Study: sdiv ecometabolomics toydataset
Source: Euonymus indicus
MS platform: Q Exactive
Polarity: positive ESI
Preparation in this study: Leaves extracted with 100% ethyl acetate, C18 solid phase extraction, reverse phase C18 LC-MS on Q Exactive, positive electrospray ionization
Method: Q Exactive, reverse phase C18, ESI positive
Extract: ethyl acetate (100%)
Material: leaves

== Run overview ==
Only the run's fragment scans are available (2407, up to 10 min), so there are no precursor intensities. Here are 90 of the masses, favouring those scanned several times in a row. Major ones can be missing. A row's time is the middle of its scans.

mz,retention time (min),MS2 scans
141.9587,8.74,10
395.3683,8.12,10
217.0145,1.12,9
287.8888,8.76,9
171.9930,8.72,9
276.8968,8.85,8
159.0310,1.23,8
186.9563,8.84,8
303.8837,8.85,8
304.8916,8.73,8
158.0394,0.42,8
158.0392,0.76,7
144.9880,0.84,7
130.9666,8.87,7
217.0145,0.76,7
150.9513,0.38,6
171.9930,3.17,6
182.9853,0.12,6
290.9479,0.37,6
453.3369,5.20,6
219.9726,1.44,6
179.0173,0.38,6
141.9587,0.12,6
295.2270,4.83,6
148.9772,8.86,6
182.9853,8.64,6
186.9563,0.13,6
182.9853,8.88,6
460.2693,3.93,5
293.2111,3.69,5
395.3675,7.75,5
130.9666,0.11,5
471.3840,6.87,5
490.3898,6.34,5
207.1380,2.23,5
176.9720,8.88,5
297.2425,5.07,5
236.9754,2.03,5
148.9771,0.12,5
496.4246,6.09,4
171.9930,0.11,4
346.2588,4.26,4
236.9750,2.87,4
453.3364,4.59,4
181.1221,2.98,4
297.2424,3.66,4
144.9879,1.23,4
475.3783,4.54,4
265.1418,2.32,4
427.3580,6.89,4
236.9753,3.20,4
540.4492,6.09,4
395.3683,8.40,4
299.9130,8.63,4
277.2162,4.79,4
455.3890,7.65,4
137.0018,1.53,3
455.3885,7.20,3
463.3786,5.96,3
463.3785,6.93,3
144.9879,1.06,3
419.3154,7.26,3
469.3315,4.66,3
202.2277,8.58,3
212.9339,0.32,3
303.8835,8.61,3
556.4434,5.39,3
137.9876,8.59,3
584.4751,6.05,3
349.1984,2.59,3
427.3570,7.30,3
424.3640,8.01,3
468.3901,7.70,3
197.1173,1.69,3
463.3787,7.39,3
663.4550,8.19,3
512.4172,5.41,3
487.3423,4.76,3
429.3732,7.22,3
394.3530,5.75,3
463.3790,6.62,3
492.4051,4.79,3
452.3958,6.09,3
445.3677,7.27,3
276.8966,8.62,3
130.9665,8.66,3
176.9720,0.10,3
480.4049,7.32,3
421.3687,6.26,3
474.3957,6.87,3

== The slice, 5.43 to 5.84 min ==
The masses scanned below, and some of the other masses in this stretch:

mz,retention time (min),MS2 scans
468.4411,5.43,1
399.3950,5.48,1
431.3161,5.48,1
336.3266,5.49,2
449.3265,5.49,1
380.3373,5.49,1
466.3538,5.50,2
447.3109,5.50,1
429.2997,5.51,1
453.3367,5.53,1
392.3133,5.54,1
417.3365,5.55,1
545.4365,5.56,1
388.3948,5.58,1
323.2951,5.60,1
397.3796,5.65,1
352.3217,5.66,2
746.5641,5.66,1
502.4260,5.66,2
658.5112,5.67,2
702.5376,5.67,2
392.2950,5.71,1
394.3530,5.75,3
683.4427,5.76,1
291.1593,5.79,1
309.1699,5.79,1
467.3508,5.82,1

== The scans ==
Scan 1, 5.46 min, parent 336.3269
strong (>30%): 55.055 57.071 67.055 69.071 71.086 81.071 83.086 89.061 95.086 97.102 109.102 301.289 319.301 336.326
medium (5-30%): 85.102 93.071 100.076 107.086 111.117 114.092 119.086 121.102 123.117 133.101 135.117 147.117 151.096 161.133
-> Tentatively the lipid FA 22:2 amide (C22H41NO, [M+H]+). (p = 0.61).
Peak assignments: 55.055: C4H7+ | 57.071: C4H9+ | 67.055: C5H7+ | 69.071: C5H9+ | 71.086: C5H11+ | 81.071: C6H9+ | 83.086: C6H11+ | 85.102: C6H13+ | 93.071: C7H9+ | 95.086: C7H11+ | 97.102: C7H13+ | 100.076: C5H10NO+ | 107.086: C8H11+ | 109.102: C8H13+ | 111.117: C8H15+ | 114.092: C6H12NO+ | 119.086: C9H11+ | 121.102: C9H13+ | 123.117: C9H15+ | 133.101: C10H13+ | 135.117: C10H15+ | 147.117: C11H15+ | 161.133: C12H17+ | 301.289: C22H37+ (H2O + NH3 lost) | 319.301: C22H39O+ (NH3 lost) | 336.326: C22H42NO+ precursor

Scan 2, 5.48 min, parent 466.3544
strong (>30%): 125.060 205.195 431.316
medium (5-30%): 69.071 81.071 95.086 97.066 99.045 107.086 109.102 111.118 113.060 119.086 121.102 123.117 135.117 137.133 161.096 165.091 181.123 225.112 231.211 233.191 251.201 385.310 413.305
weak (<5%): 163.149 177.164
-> Ion C27H48NO5+, likely [M+NH4]+ of C27H44O5; structure open. (p = 0.89).
Peak assignments: 69.071: C5H9+ | 81.071: C6H9+ | 95.086: C7H11+ | 97.066: C6H9O+ | 99.045: C5H7O2+ | 107.086: C8H11+ | 109.102: C8H13+ | 111.118: C8H15+ | 113.060: C6H9O2+ | 119.086: C9H11+ | 121.102: C9H13+ | 123.117: C9H15+ | 125.060: C7H9O2+ | 135.117: C10H15+ | 137.133: C10H17+ | 161.096: C11H13O+ | 163.149: C12H19+ | 165.091: C10H13O2+ | 177.164: C13H21+ | 181.123: C11H17O2+ | 205.195: C15H25+ | 225.112: C12H17O4+ | 231.211: C17H27+ | 233.191: C16H25O+ | 251.201: C16H27O2+ | 413.305: C27H41O3+ (2 H2O + NH3 lost) | 431.316: C27H43O4+ (H2O + NH3 lost)

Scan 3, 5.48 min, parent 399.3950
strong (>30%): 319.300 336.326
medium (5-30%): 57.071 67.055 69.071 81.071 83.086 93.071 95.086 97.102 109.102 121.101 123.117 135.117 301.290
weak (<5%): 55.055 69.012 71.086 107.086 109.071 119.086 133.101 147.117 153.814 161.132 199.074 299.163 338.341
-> Small ions: 135.117 C10H15+, 123.117 C9H15+, 121.101 C9H13+, 109.102 C8H13+, 97.102 C7H13+, 95.086 C7H11+, 93.071 C7H9+, 83.086 C6H11+, 81.071 C6H9+. Formula candidates: C24H51N2O2+ 0.35. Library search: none.

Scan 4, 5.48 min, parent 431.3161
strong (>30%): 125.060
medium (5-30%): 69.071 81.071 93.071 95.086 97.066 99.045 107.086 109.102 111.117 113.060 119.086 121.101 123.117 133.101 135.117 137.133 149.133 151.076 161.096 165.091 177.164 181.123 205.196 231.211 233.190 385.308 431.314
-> Comes out with scan 2, and the two masses fit one molecule, C27H44O5, as [M+NH4]+ there and [M+H-H2O]+ here. The ion is then C27H43O4+.
Peak assignments: 69.071: C5H9+ | 81.071: C6H9+ | 93.071: C7H9+ | 95.086: C7H11+ | 97.066: C6H9O+ | 99.045: C5H7O2+ | 107.086: C8H11+ | 109.102: C8H13+ | 111.117: C8H15+ | 113.060: C6H9O2+ | 119.086: C9H11+ | 121.101: C9H13+ | 123.117: C9H15+ | 125.060: C7H9O2+ | 133.101: C10H13+ | 135.117: C10H15+ | 137.133: C10H17+ | 149.133: C11H17+ | 151.076: C9H11O2+ | 161.096: C11H13O+ | 165.091: C10H13O2+ | 177.164: C13H21+ | 181.123: C11H17O2+ | 205.196: C15H25+ | 231.211: C17H27+ | 233.190: C16H25O+ (C11H18O3 lost) | 431.314: C27H43O4+ precursor

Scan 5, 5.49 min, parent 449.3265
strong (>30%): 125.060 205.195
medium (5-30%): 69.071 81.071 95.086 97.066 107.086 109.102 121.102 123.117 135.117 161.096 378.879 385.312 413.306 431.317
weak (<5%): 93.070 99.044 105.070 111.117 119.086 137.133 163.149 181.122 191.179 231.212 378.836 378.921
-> Appears at about the same time as scan 2, and together they fit one molecule, C27H44O5, as [M+NH4]+ there and [M+H]+ here. The ion is then C27H45O5+.
Peak assignments: 69.071: C5H9+ | 81.071: C6H9+ | 93.070: C7H9+ | 95.086: C7H11+ | 97.066: C6H9O+ | 99.044: C5H7O2+ | 107.086: C8H11+ | 109.102: C8H13+ | 119.086: C9H11+ | 121.102: C9H13+ | 123.117: C9H15+ | 125.060: C7H9O2+ | 135.117: C10H15+ | 137.133: C10H17+ | 161.096: C11H13O+ | 163.149: C12H19+ | 181.122: C11H17O2+ | 205.195: C15H25+ | 385.312: C26H41O2+ (CH2O2 + H2O lost) | 413.306: C27H41O3+ (2 H2O lost) | 431.317: C27H43O4+ (H2O lost)

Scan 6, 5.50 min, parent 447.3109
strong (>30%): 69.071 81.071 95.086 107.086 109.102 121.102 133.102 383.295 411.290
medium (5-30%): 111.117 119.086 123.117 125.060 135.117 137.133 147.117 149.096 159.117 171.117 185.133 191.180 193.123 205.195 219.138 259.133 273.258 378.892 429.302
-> Ion formula C27H43O5+; adduct and structure open. (p = 0.99).
Peak assignments: 69.071: C5H9+ | 81.071: C6H9+ | 95.086: C7H11+ | 107.086: C8H11+ | 109.102: C8H13+ | 111.117: C8H15+ | 119.086: C9H11+ | 121.102: C9H13+ | 123.117: C9H15+ | 125.060: C7H9O2+ | 133.102: C10H13+ | 135.117: C10H15+ | 137.133: C10H17+ | 147.117: C11H15+ | 149.096: C10H13O+ | 159.117: C12H15+ | 171.117: C13H15+ | 185.133: C14H17+ | 191.180: C14H23+ | 193.123: C12H17O2+ | 205.195: C15H25+ | 259.133: C16H19O3+ (C11H24O2 lost) | 273.258: C20H33+ (C7H10O5 lost) | 383.295: C26H39O2+ (CH2O2 + H2O lost) | 411.290: C27H39O3+ (2 H2O lost) | 429.302: C27H41O4+ (H2O lost)

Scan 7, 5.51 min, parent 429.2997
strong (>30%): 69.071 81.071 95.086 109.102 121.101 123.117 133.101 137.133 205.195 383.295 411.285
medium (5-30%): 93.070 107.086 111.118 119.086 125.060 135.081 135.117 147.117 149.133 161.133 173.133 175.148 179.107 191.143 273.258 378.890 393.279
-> Ion formula C27H41O4+; adduct and structure open. (p = 1.00).
Peak assignments: 69.071: C5H9+ | 81.071: C6H9+ | 93.070: C7H9+ | 95.086: C7H11+ | 107.086: C8H11+ | 109.102: C8H13+ | 111.118: C8H15+ | 119.086: C9H11+ | 121.101: C9H13+ | 123.117: C9H15+ | 125.060: C7H9O2+ | 133.101: C10H13+ | 135.081: C9H11O+ | 135.117: C10H15+ | 137.133: C10H17+ | 147.117: C11H15+ | 149.133: C11H17+ | 161.133: C12H17+ | 173.133: C13H17+ | 175.148: C13H19+ | 179.107: C11H15O2+ | 191.143: C13H19O+ | 205.195: C15H25+ | 273.258: C20H33+ (C7H8O4 lost) | 383.295: C26H39O2+ (CH2O2 lost) | 393.279: C27H37O2+ (2 H2O lost)

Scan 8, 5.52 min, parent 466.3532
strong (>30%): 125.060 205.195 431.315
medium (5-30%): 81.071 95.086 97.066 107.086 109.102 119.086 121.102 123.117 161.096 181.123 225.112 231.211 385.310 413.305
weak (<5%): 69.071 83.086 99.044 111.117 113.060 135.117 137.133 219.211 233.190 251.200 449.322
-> Ion formula C27H48NO5+; adduct and structure open. (p = 0.91).
Peak assignments: 69.071: C5H9+ | 81.071: C6H9+ | 95.086: C7H11+ | 97.066: C6H9O+ | 107.086: C8H11+ | 109.102: C8H13+ | 113.060: C6H9O2+ | 119.086: C9H11+ | 121.102: C9H13+ | 123.117: C9H15+ | 125.060: C7H9O2+ | 135.117: C10H15+ | 161.096: C11H13O+ | 181.123: C11H17O2+ | 205.195: C15H25+ | 231.211: C17H27+ | 385.310: C26H41O2+ | 413.305: C27H41O3+ (2 H2O + NH3 lost) | 431.315: C27H43O4+ (H2O + NH3 lost)

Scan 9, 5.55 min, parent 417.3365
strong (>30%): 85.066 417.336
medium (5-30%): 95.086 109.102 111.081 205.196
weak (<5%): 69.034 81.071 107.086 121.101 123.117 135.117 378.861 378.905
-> Ion formula C27H45O3+; adduct and structure open. (p = 1.00).
Peak assignments: 69.034: C4H5O+ | 85.066: C5H9O+ | 95.086: C7H11+ | 107.086: C8H11+ | 109.102: C8H13+ | 111.081: C7H11O+ | 205.196: C15H25+ | 417.336: C27H45O3+ precursor

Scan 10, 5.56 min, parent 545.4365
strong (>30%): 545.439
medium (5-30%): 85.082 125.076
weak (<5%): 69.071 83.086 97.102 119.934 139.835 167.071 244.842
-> Small ions: 97.102 C7H13+, 83.086 C6H11+, 69.071 C5H9+. Formula: undetermined. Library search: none.

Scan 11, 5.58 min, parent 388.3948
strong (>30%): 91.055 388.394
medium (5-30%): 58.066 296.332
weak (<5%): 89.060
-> [M]+ of C27H50N: N-Benzyldimethylstearyl ammonium, CCCCCCCCCCCCCCCCCC[N+](C)(C)Cc1ccccc1, or an isomer much like it. (p = 0.97).
Peak assignments: 58.066: C3H8N+ | 91.055: C7H7+ | 296.332: C20H42N+ (C7H8 lost) | 388.394: C27H50N+ precursor

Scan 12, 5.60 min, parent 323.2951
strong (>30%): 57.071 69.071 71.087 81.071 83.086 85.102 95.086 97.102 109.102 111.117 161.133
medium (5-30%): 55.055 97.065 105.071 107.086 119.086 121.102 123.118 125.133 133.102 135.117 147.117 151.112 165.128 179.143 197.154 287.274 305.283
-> Ion formula C21H39O2+; adduct and structure open. (p = 1.00). Class: Fatty Acyls.
Peak assignments: 55.055: C4H7+ | 57.071: C4H9+ | 69.071: C5H9+ | 71.087: C5H11+ | 81.071: C6H9+ | 83.086: C6H11+ | 85.102: C6H13+ | 95.086: C7H11+ | 97.065: C6H9O+ | 97.102: C7H13+ | 105.071: C8H9+ | 107.086: C8H11+ | 109.102: C8H13+ | 111.117: C8H15+ | 119.086: C9H11+ | 121.102: C9H13+ | 123.118: C9H15+ | 125.133: C9H17+ (C12H22O2 lost) | 133.102: C10H13+ | 135.117: C10H15+ (C11H24O2 lost) | 147.117: C11H15+ | 151.112: C10H15O+ (C11H24O lost) | 161.133: C12H17+ | 165.128: C11H17O+ (C10H22O lost) | 179.143: C12H19O+ (C9H20O lost) | 197.154: C12H21O2+ (C9H18 lost) | 287.274: C21H35+ (2 H2O lost)

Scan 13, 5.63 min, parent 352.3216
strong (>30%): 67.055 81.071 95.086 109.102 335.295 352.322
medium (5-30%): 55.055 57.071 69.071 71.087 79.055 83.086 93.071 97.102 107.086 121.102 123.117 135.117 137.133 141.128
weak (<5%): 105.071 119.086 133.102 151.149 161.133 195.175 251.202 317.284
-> Tentatively the lipid FA 22:3 (C22H38O2, [M+NH4]+). (p = 0.51).
Peak assignments: 55.055: C4H7+ | 57.071: C4H9+ | 67.055: C5H7+ | 69.071: C5H9+ | 71.087: C5H11+ | 79.055: C6H7+ | 81.071: C6H9+ | 83.086: C6H11+ | 93.071: C7H9+ | 95.086: C7H11+ | 97.102: C7H13+ | 105.071: C8H9+ | 107.086: C8H11+ | 109.102: C8H13+ | 121.102: C9H13+ | 123.117: C9H15+ | 135.117: C10H15+ | 137.133: C10H17+ | 141.128: C9H17O+ | 335.295: C22H39O2+ (NH3 lost) | 352.322: C22H42NO2+ precursor

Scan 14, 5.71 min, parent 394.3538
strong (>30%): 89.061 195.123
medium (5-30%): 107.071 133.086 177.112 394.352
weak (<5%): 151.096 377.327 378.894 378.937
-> Ion C21H48NO5+, likely [M+NH4]+ of C21H44O5; structure open. (p = 0.98). Class: Organooxygen compounds.
Peak assignments: 107.071: C4H11O3+ | 151.096: C6H15O4+ | 195.123: C8H19O5+ (C13H29N lost) | 394.352: C21H48NO5+ precursor
Candidates for C21H44O5 [M+NH4]+, with the chance of each: 2-[2-[2-(2-tridecoxyethoxy)ethoxy]ethoxy]ethanol, CCCCCCCCCCCCCOCCOCCOCCOCCO, p=0.09 | 2-[2-[2-(2-tridecan-7-yloxyethoxy)ethoxy]ethoxy]ethanol, CCCCCCC(CCCCCC)OCCOCCOCCOCCO, p=0.06 | CCCCCCCCCCCC(C)OCCOCCOCCOCCO (in silico), p=0.04 | not listed, p=0.81

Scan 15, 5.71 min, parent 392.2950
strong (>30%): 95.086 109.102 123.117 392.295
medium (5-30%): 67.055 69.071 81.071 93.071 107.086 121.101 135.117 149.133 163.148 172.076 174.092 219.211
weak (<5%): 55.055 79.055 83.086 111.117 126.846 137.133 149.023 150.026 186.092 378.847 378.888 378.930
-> Ion formula probably C27H38NO+. (p = 0.88).
Peak assignments: 67.055: C5H7+ | 69.071: C5H9+ | 81.071: C6H9+ | 83.086: C6H11+ | 93.071: C7H9+ | 95.086: C7H11+ | 107.086: C8H11+ | 109.102: C8H13+ | 111.117: C8H15+ | 121.101: C9H13+ | 123.117: C9H15+ | 135.117: C10H15+ | 137.133: C10H17+ | 149.133: C11H17+ | 163.148: C12H19+ | 172.076: C11H10NO+ | 174.092: C11H12NO+ | 219.211: C16H27+ (C11H11NO lost) | 392.295: C27H38NO+ precursor

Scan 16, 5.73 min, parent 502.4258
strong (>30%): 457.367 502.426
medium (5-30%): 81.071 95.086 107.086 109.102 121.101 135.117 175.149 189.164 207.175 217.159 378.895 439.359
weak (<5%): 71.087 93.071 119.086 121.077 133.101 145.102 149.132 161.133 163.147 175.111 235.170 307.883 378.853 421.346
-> Ion formula probably C32H56NO3+. (p = 0.57).
Peak assignments: 71.087: C5H11+ | 81.071: C6H9+ | 93.071: C7H9+ | 95.086: C7H11+ | 107.086: C8H11+ | 109.102: C8H13+ | 119.086: C9H11+ | 121.101: C9H13+ | 133.101: C10H13+ | 135.117: C10H15+ | 145.102: C11H13+ | 149.132: C11H17+ | 161.133: C12H17+ | 175.149: C13H19+ | 189.164: C14H21+ | 207.175: C14H23O+ | 217.159: C15H21O+ | 235.170: C15H23O2+ | 439.359: C30H47O2+ | 502.426: C32H56NO3+ precursor

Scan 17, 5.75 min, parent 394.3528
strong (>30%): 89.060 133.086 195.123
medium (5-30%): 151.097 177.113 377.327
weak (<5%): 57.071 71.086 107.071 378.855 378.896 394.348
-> Ion C21H48NO5+, likely [M+NH4]+ of C21H44O5; structure open. (p = 0.98). Class: Organooxygen compounds.
Peak assignments: 151.097: C6H15O4+ | 195.123: C8H19O5+ (C13H29N lost) | 377.327: C21H45O5+ (NH3 lost)
Candidates for C21H44O5 [M+NH4]+, with the chance of each: 2-[2-[2-(2-tridecoxyethoxy)ethoxy]ethoxy]ethanol, CCCCCCCCCCCCCOCCOCCOCCOCCO, p=0.09 | 2-[2-[2-(2-tridecan-7-yloxyethoxy)ethoxy]ethoxy]ethanol, CCCCCCC(CCCCCC)OCCOCCOCCOCCO, p=0.06 | CCCCCCCCCCCC(C)OCCOCCOCCOCCO (in silico), p=0.04 | not listed, p=0.81

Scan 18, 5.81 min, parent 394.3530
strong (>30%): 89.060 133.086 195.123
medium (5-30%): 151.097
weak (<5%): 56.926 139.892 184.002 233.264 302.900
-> Ion C21H48NO5+, likely [M+NH4]+ of C21H44O5; structure open. (p = 0.97). Class: Organooxygen compounds.
Peak assignments: 151.097: C6H15O4+ | 195.123: C8H19O5+ (C13H29N lost)
Candidates for C21H44O5 [M+NH4]+, with the chance of each: 2-[2-[2-(2-tridecoxyethoxy)ethoxy]ethoxy]ethanol, CCCCCCCCCCCCCOCCOCCOCCOCCO, p=0.09 | 2-[2-[2-(2-tridecan-7-yloxyethoxy)ethoxy]ethoxy]ethanol, CCCCCCC(CCCCCC)OCCOCCOCCOCCO, p=0.06 | CCCCCCCCCCCC(C)OCCOCCOCCOCCO (in silico), p=0.04 | not listed, p=0.81

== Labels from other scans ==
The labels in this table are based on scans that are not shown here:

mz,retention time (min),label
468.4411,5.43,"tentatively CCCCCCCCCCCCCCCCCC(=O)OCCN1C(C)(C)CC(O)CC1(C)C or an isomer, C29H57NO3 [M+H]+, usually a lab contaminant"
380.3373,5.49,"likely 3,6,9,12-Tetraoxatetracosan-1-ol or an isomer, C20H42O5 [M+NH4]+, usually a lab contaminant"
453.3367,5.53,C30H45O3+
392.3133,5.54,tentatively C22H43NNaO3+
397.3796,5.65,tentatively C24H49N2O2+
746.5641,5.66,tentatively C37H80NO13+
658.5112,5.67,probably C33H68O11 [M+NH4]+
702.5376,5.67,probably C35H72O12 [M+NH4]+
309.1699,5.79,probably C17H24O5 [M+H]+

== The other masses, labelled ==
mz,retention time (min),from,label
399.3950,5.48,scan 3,unlabelled
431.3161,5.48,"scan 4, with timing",probably [M+H-H2O]+ of the molecule that gives 466.3538 (C27H44O5)
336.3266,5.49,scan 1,"tentatively FA 22:2 amide, C22H41NO [M+H]+, usually a lab contaminant"
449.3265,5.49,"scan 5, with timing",probably [M+H]+ of the molecule that gives 466.3538 (C27H44O5)
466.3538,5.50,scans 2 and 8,probably C27H44O5 [M+NH4]+
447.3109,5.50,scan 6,C27H43O5+
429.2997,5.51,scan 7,C27H41O4+
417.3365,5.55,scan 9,C27H45O3+
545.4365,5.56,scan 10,unlabelled
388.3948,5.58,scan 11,"N-Benzyldimethylstearyl ammonium or an isomer, C27H50N [M]+, usually a lab contaminant"
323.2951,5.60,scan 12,C21H39O2+
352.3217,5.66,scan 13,"tentatively FA 22:3, C22H38O2 [M+NH4]+"
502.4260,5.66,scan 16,tentatively C32H56NO3+
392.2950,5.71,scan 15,tentatively C27H38NO+
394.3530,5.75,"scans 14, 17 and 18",probably C21H44O5 [M+NH4]+
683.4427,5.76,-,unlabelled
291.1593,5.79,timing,probably [M+H-H2O]+ of the molecule that gives 309.1699 (C17H24O5)
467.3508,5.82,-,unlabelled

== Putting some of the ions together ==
- At 5.50 min, 3 masses probably come from one molecule, C27H44O5: 466.3538 [M+NH4]+, 449.3265 [M+H]+ and 431.3161 [M+H-H2O]+.
- At 5.79 min, 2 masses probably come from one molecule, C17H24O5: 309.1699 [M+H]+ and 291.1593 [M+H-H2O]+.